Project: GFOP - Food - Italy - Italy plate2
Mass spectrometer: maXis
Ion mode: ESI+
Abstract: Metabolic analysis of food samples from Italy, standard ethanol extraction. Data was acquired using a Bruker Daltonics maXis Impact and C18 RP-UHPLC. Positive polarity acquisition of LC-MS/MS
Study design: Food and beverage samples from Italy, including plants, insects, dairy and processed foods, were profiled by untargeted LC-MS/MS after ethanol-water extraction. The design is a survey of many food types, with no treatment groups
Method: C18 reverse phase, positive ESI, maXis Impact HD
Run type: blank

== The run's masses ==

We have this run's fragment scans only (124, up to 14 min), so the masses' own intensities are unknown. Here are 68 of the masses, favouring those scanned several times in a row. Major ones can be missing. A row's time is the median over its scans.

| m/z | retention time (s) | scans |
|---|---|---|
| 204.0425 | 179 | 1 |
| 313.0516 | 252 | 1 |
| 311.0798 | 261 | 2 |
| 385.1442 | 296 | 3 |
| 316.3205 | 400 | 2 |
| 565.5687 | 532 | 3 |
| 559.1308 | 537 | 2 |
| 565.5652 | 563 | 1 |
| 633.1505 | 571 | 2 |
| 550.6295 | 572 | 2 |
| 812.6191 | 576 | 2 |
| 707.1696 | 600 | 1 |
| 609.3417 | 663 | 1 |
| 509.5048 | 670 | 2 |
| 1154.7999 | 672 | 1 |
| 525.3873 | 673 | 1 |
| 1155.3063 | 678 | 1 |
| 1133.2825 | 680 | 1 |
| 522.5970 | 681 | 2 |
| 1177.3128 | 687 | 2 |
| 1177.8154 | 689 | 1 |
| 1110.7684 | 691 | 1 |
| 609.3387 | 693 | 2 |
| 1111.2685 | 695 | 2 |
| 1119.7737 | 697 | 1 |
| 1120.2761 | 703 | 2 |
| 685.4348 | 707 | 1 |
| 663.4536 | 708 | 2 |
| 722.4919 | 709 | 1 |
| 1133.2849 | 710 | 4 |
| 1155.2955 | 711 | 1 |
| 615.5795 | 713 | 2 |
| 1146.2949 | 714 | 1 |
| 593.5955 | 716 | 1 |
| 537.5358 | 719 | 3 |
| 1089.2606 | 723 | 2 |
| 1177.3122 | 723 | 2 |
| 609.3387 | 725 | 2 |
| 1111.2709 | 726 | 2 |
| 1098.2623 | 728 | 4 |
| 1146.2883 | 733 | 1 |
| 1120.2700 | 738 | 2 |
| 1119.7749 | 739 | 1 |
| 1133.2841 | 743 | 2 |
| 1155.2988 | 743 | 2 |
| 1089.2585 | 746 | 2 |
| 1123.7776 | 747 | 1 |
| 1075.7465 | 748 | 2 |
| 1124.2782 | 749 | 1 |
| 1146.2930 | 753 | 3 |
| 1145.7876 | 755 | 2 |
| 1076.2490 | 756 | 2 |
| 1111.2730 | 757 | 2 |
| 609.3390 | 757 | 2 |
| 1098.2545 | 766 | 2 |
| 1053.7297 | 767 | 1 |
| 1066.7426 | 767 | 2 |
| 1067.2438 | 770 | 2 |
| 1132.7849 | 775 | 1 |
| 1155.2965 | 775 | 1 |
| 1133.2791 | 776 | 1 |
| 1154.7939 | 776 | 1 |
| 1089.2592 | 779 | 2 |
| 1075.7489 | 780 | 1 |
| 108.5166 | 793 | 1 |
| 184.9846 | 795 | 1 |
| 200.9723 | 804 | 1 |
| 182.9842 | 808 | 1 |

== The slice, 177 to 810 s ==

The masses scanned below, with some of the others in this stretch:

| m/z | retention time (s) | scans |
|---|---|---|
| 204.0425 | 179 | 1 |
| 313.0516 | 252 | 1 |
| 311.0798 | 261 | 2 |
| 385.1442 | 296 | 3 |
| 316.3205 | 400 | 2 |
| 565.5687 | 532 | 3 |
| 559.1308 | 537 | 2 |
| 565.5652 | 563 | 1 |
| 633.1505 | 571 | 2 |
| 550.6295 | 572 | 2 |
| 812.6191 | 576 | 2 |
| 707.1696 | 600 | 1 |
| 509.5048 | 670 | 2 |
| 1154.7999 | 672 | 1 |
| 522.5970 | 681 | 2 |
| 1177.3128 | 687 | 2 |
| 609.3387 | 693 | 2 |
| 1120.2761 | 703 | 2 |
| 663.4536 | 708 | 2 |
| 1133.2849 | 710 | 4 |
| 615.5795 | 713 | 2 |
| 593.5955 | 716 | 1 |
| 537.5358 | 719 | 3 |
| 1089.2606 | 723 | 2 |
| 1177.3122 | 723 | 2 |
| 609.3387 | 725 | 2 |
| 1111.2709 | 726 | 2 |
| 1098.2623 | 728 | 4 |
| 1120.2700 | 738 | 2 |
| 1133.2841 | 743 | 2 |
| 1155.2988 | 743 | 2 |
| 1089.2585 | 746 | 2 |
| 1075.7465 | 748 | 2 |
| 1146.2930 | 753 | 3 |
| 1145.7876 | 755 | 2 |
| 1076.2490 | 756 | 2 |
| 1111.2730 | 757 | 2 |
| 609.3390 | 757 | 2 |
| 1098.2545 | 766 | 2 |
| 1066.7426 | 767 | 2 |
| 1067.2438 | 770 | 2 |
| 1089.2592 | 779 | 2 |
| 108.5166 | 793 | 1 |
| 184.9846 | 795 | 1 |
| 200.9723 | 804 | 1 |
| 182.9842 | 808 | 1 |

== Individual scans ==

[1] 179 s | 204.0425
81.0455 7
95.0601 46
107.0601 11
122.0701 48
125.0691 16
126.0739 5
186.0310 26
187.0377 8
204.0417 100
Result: Neutral losses: H2O to 186.0310. Low-mass fragments fit 107.0601 C6H7N2+, 95.0601 C5H7N2+.

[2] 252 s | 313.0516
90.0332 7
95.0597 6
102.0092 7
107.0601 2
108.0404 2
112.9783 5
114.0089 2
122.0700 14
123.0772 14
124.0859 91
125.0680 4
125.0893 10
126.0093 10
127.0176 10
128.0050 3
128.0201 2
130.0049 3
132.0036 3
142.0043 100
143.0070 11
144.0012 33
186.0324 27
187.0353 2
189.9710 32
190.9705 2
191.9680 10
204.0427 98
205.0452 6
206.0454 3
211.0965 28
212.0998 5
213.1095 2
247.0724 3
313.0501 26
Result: Tentatively Cc1cc(C)nc(NS(=O)(=O)c2ccc(N)c(Cl)c2)n1 (C12H13ClN4O2S, [M+H]+). Confidence 0.65. Class: Benzene and substituted derivatives.
Candidates for C12H13ClN4O2S [M+H]+, with the chance of each: Cc1cc(C)nc(NS(=O)(=O)c2ccc(N)c(Cl)c2)n1 (0.65); Cc1cc(C)nc(NS(=O)(=O)c2ccc(N)cc2Cl)n1 (0.05); something else (0.30)
Peak assignments: 90.0332: C6H4N+; 95.0597: C5H7N2+; 112.9783: C5H2ClO+; 124.0859: C6H10N3+; 189.9710: C4H3ClN4OS+•; 211.0965: C12H11N4+; 313.0501: C12H14ClN4O2S+ precursor

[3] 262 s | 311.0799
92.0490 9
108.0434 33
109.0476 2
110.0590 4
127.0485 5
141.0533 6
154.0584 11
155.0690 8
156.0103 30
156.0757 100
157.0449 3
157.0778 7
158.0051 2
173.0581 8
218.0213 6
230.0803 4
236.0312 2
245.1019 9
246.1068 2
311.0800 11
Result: [M+H]+ of C12H14N4O4S, probably Sulfadimethoxine, COc1cc(NS(=O)(=O)c2ccc(N)cc2)nc(OC)n1. Confidence 0.79.
Candidates for C12H14N4O4S [M+H]+, with the chance of each: Sulfadimethoxine, COc1cc(NS(=O)(=O)c2ccc(N)cc2)nc(OC)n1 (0.79); sulphamoprine, COc1cc(OC)nc(NS(=O)(=O)c2ccc(N)cc2)n1 (0.09); Sulfadoxine, COc1ncnc(NS(=O)(=O)c2ccc(N)cc2)c1OC (0.05); something else (0.07)
Peak assignments: 92.0490: C6H6N+ from *c1ccc(N)cc1; 108.0434: C6H6NO+; 156.0757: C6H10N3O2+ from *Nc1cc(OC)nc(OC)n1; 245.1019: C12H13N4O2+; 311.0800: C12H15N4O4S+ precursor

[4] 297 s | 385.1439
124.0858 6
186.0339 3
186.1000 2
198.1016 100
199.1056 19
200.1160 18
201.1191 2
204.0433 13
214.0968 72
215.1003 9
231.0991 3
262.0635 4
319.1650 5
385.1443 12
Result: C18H21N6O2S+; most likely C18H20N6O2S as [M+H]+. No structure assigned.

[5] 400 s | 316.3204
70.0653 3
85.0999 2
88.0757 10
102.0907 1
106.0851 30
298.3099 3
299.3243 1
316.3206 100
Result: Ion formula C19H42NO2+; adduct and structure open.

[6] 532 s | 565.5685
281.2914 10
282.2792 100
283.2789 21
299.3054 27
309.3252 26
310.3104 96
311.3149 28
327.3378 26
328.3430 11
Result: [M+H]+ of C36H72N2O2; probably N-[2-(hexadecanoylamino)ethyl]octadecanamide, CCCCCCCCCCCCCCCCCC(=O)NCCNC(=O)CCCCCCCCCCCCCCC or a near isomer. Confidence 0.73.
Peak assignments: 282.2792: C18H36NO+; 299.3054: C18H39N2O+; 309.3252: C20H41N2+; 310.3104: C20H40NO+; 327.3378: C20H43N2O+

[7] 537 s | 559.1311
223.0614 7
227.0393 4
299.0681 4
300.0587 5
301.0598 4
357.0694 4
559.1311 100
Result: Reads as siloxane background ion. This scan alone may not settle the call. Confidence 0.93.

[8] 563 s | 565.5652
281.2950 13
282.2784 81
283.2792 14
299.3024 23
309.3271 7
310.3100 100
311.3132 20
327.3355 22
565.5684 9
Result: [M+H]+ of C36H72N2O2; probably N-[2-(hexadecanoylamino)ethyl]octadecanamide, CCCCCCCCCCCCCCCCCC(=O)NCCNC(=O)CCCCCCCCCCCCCCC or a near isomer. Confidence 0.73.
Peak assignments: 281.2950: C18H37N2+; 282.2784: C18H36NO+; 309.3271: C20H41N2+; 310.3100: C20H40NO+; 327.3355: C20H43N2O+; 565.5684: C36H73N2O2+ precursor

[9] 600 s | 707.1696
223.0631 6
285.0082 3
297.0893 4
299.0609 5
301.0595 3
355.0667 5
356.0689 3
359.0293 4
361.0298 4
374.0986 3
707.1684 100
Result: Reads as siloxane background ion. This scan alone may not settle the call. Confidence 0.93.

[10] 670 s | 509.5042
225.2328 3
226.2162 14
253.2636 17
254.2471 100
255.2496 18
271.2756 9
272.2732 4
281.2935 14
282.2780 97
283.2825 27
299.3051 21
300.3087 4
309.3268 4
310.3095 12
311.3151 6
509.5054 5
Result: Tentatively N-[2-(tetradecanoylamino)ethyl]hexadecanamide, CCCCCCCCCCCCCCCC(=O)NCCNC(=O)CCCCCCCCCCCCC or a related isomer (C32H64N2O2, [M+H]+). Confidence 0.50.
Peak assignments: 226.2162: C14H28NO+; 253.2636: C16H33N2+; 254.2471: C16H32NO+; 271.2756: C16H35N2O+; 281.2935: C18H37N2+; 282.2780: C18H36NO+; 299.3051: C18H39N2O+; 310.3095: C20H40NO+; 509.5054: C32H65N2O2+ precursor

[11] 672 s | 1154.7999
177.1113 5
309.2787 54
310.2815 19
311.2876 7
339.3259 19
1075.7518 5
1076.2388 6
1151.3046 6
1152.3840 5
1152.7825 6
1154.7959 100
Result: Tentative composition C54H104N15O12+. Confidence 0.50.
Peak assignments: 339.3259: C22H43O2+; 1075.7518: C49H99N14O12+; 1154.7959: C54H104N15O12+ precursor

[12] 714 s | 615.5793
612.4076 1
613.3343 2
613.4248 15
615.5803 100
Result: Ion formula C38H76N2NaO2+; adduct and structure open. This ion alone may not settle the call.

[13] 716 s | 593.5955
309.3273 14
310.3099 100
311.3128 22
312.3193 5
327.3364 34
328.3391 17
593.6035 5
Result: [M+H]+ of C38H76N2O2; probably CCCCCCCCCCCCCCCCCC(=O)NCCNC(=O)CCCCCCCCCCCCCCCCC or a near isomer. Confidence 0.75. Class: Fatty Acyls.
Peak assignments: 309.3273: C20H41N2+; 310.3099: C20H40NO+; 327.3364: C20H43N2O+; 593.6035: C38H77N2O2+ precursor

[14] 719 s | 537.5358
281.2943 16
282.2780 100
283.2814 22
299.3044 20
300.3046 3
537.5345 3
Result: Tentatively N-[2-(hexadecanoylamino)ethyl]hexadecanamide, CCCCCCCCCCCCCCCC(=O)NCCNC(=O)CCCCCCCCCCCCCCC or a related isomer (C34H68N2O2, [M+H]+). Confidence 0.68.
Peak assignments: 281.2943: C18H37N2+; 282.2780: C18H36NO+; 299.3044: C18H39N2O+; 537.5345: C34H69N2O2+ precursor

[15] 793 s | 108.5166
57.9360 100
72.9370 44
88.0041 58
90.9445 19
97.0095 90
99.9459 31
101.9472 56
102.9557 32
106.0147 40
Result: Reads as inorganic or metal-containing ion. This scan alone may not settle the call. Confidence 0.69.

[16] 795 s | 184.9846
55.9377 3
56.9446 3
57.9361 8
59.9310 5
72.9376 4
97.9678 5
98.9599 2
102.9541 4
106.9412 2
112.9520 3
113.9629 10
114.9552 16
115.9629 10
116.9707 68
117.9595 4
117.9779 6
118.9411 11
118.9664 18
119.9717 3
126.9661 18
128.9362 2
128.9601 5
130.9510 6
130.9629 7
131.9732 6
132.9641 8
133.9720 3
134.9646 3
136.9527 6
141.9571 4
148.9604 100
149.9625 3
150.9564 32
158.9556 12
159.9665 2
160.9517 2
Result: Reads as inorganic or metal-containing ion. Confidence 0.80.

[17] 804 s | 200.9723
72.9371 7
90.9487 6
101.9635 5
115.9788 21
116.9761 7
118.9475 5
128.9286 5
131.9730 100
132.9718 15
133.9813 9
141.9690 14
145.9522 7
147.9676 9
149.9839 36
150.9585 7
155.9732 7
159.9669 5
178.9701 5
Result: Reads as inorganic or metal-containing ion. Confidence 0.80.

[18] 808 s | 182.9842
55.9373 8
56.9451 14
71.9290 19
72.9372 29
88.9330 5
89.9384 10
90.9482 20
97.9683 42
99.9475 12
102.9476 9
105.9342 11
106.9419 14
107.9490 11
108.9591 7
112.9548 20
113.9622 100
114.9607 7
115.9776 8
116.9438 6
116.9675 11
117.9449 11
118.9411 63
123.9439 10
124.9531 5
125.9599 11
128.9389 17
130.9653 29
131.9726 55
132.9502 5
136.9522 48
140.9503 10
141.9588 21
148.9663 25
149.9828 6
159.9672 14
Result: Reads as inorganic or metal-containing ion. Confidence 0.80.

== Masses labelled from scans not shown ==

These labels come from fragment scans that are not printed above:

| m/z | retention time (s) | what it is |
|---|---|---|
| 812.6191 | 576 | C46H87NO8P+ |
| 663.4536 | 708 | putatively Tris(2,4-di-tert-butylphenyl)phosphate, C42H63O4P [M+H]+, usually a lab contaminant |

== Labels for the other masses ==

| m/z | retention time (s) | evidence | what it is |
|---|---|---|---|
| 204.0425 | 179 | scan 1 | not assigned |
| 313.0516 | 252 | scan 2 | tentatively Cc1cc(C)nc(NS(=O)(=O)c2ccc(N)c(Cl)c2)n1, C12H13ClN4O2S [M+H]+, often an added standard |
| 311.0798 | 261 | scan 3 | likely Sulfadimethoxine, C12H14N4O4S [M+H]+, often an added standard |
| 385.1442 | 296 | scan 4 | probably C18H20N6O2S [M+H]+ |
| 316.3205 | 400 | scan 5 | probably C19H42NO2+ |
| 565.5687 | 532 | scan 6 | likely N-[2-(hexadecanoylamino)ethyl]octadecanamide or an isomer, C36H72N2O2 [M+H]+, usually a lab contaminant |
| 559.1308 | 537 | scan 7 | probably a siloxane background ion |
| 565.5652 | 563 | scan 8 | likely N-[2-(hexadecanoylamino)ethyl]octadecanamide or an isomer, C36H72N2O2 [M+H]+, usually a lab contaminant |
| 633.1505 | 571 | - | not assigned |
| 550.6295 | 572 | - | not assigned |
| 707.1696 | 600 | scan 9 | probably a siloxane background ion |
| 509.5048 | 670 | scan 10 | tentatively N-[2-(tetradecanoylamino)ethyl]hexadecanamide or an isomer, C32H64N2O2 [M+H]+, usually a lab contaminant |
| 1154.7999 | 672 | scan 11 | tentatively C54H104N15O12+ |
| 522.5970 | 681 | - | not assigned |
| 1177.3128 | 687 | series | likely a PEG-type polymer or detergent, one of a series 44.026 Da apart in neutral mass |
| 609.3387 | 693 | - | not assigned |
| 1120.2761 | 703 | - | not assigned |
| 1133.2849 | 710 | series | likely a PEG-type polymer or detergent, one of a series 44.026 Da apart in neutral mass |
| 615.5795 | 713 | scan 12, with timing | probably [M+Na]+ of the molecule that gives 593.5955 (C38H76N2O2), usually a lab contaminant |
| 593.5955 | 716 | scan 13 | likely CCCCCCCCCCCCCCCCCC(=O)NCCNC(=O)CCCCCCCCCCCCCCCCC or an isomer, C38H76N2O2 [M+H]+, usually a lab contaminant |
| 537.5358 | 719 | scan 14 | tentatively N-[2-(hexadecanoylamino)ethyl]hexadecanamide or an isomer, C34H68N2O2 [M+H]+, usually a lab contaminant |
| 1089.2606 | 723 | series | likely a PEG-type polymer or detergent, one of a series 44.026 Da apart in neutral mass |
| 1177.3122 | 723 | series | likely a PEG-type polymer or detergent, one of a series 44.026 Da apart in neutral mass |
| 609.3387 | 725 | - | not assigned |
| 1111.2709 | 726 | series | likely a PEG-type polymer or detergent, one of a series 44.026 Da apart in neutral mass |
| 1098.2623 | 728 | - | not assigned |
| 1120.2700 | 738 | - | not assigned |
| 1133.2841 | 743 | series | likely a PEG-type polymer or detergent, one of a series 44.026 Da apart in neutral mass |
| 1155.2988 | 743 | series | likely a PEG-type polymer or detergent, one of a series 44.026 Da apart in neutral mass |
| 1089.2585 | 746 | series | likely a PEG-type polymer or detergent, one of a series 44.026 Da apart in neutral mass |
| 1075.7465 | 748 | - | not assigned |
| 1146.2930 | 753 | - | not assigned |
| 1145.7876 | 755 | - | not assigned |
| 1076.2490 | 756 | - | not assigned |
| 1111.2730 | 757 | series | likely a PEG-type polymer or detergent, one of a series 44.026 Da apart in neutral mass |
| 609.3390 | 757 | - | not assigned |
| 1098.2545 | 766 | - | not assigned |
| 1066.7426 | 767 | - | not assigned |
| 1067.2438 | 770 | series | likely a PEG-type polymer or detergent, one of a series 44.026 Da apart in neutral mass |
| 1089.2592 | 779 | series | likely a PEG-type polymer or detergent, one of a series 44.026 Da apart in neutral mass |
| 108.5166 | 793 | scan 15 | probably an inorganic or metal-containing ion |
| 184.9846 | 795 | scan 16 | probably an inorganic or metal-containing ion |
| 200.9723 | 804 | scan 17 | probably an inorganic or metal-containing ion |
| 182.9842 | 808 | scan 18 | probably an inorganic or metal-containing ion |

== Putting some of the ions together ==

- At 716 s, 2 masses probably come from one molecule, likely CCCCCCCCCCCCCCCCCC(=O)NCCNC(=O)CCCCCCCCCCCCCCCCC or an isomer (C38H76N2O2), usually a lab contaminant: 593.5955 [M+H]+ and 615.5795 [M+Na]+.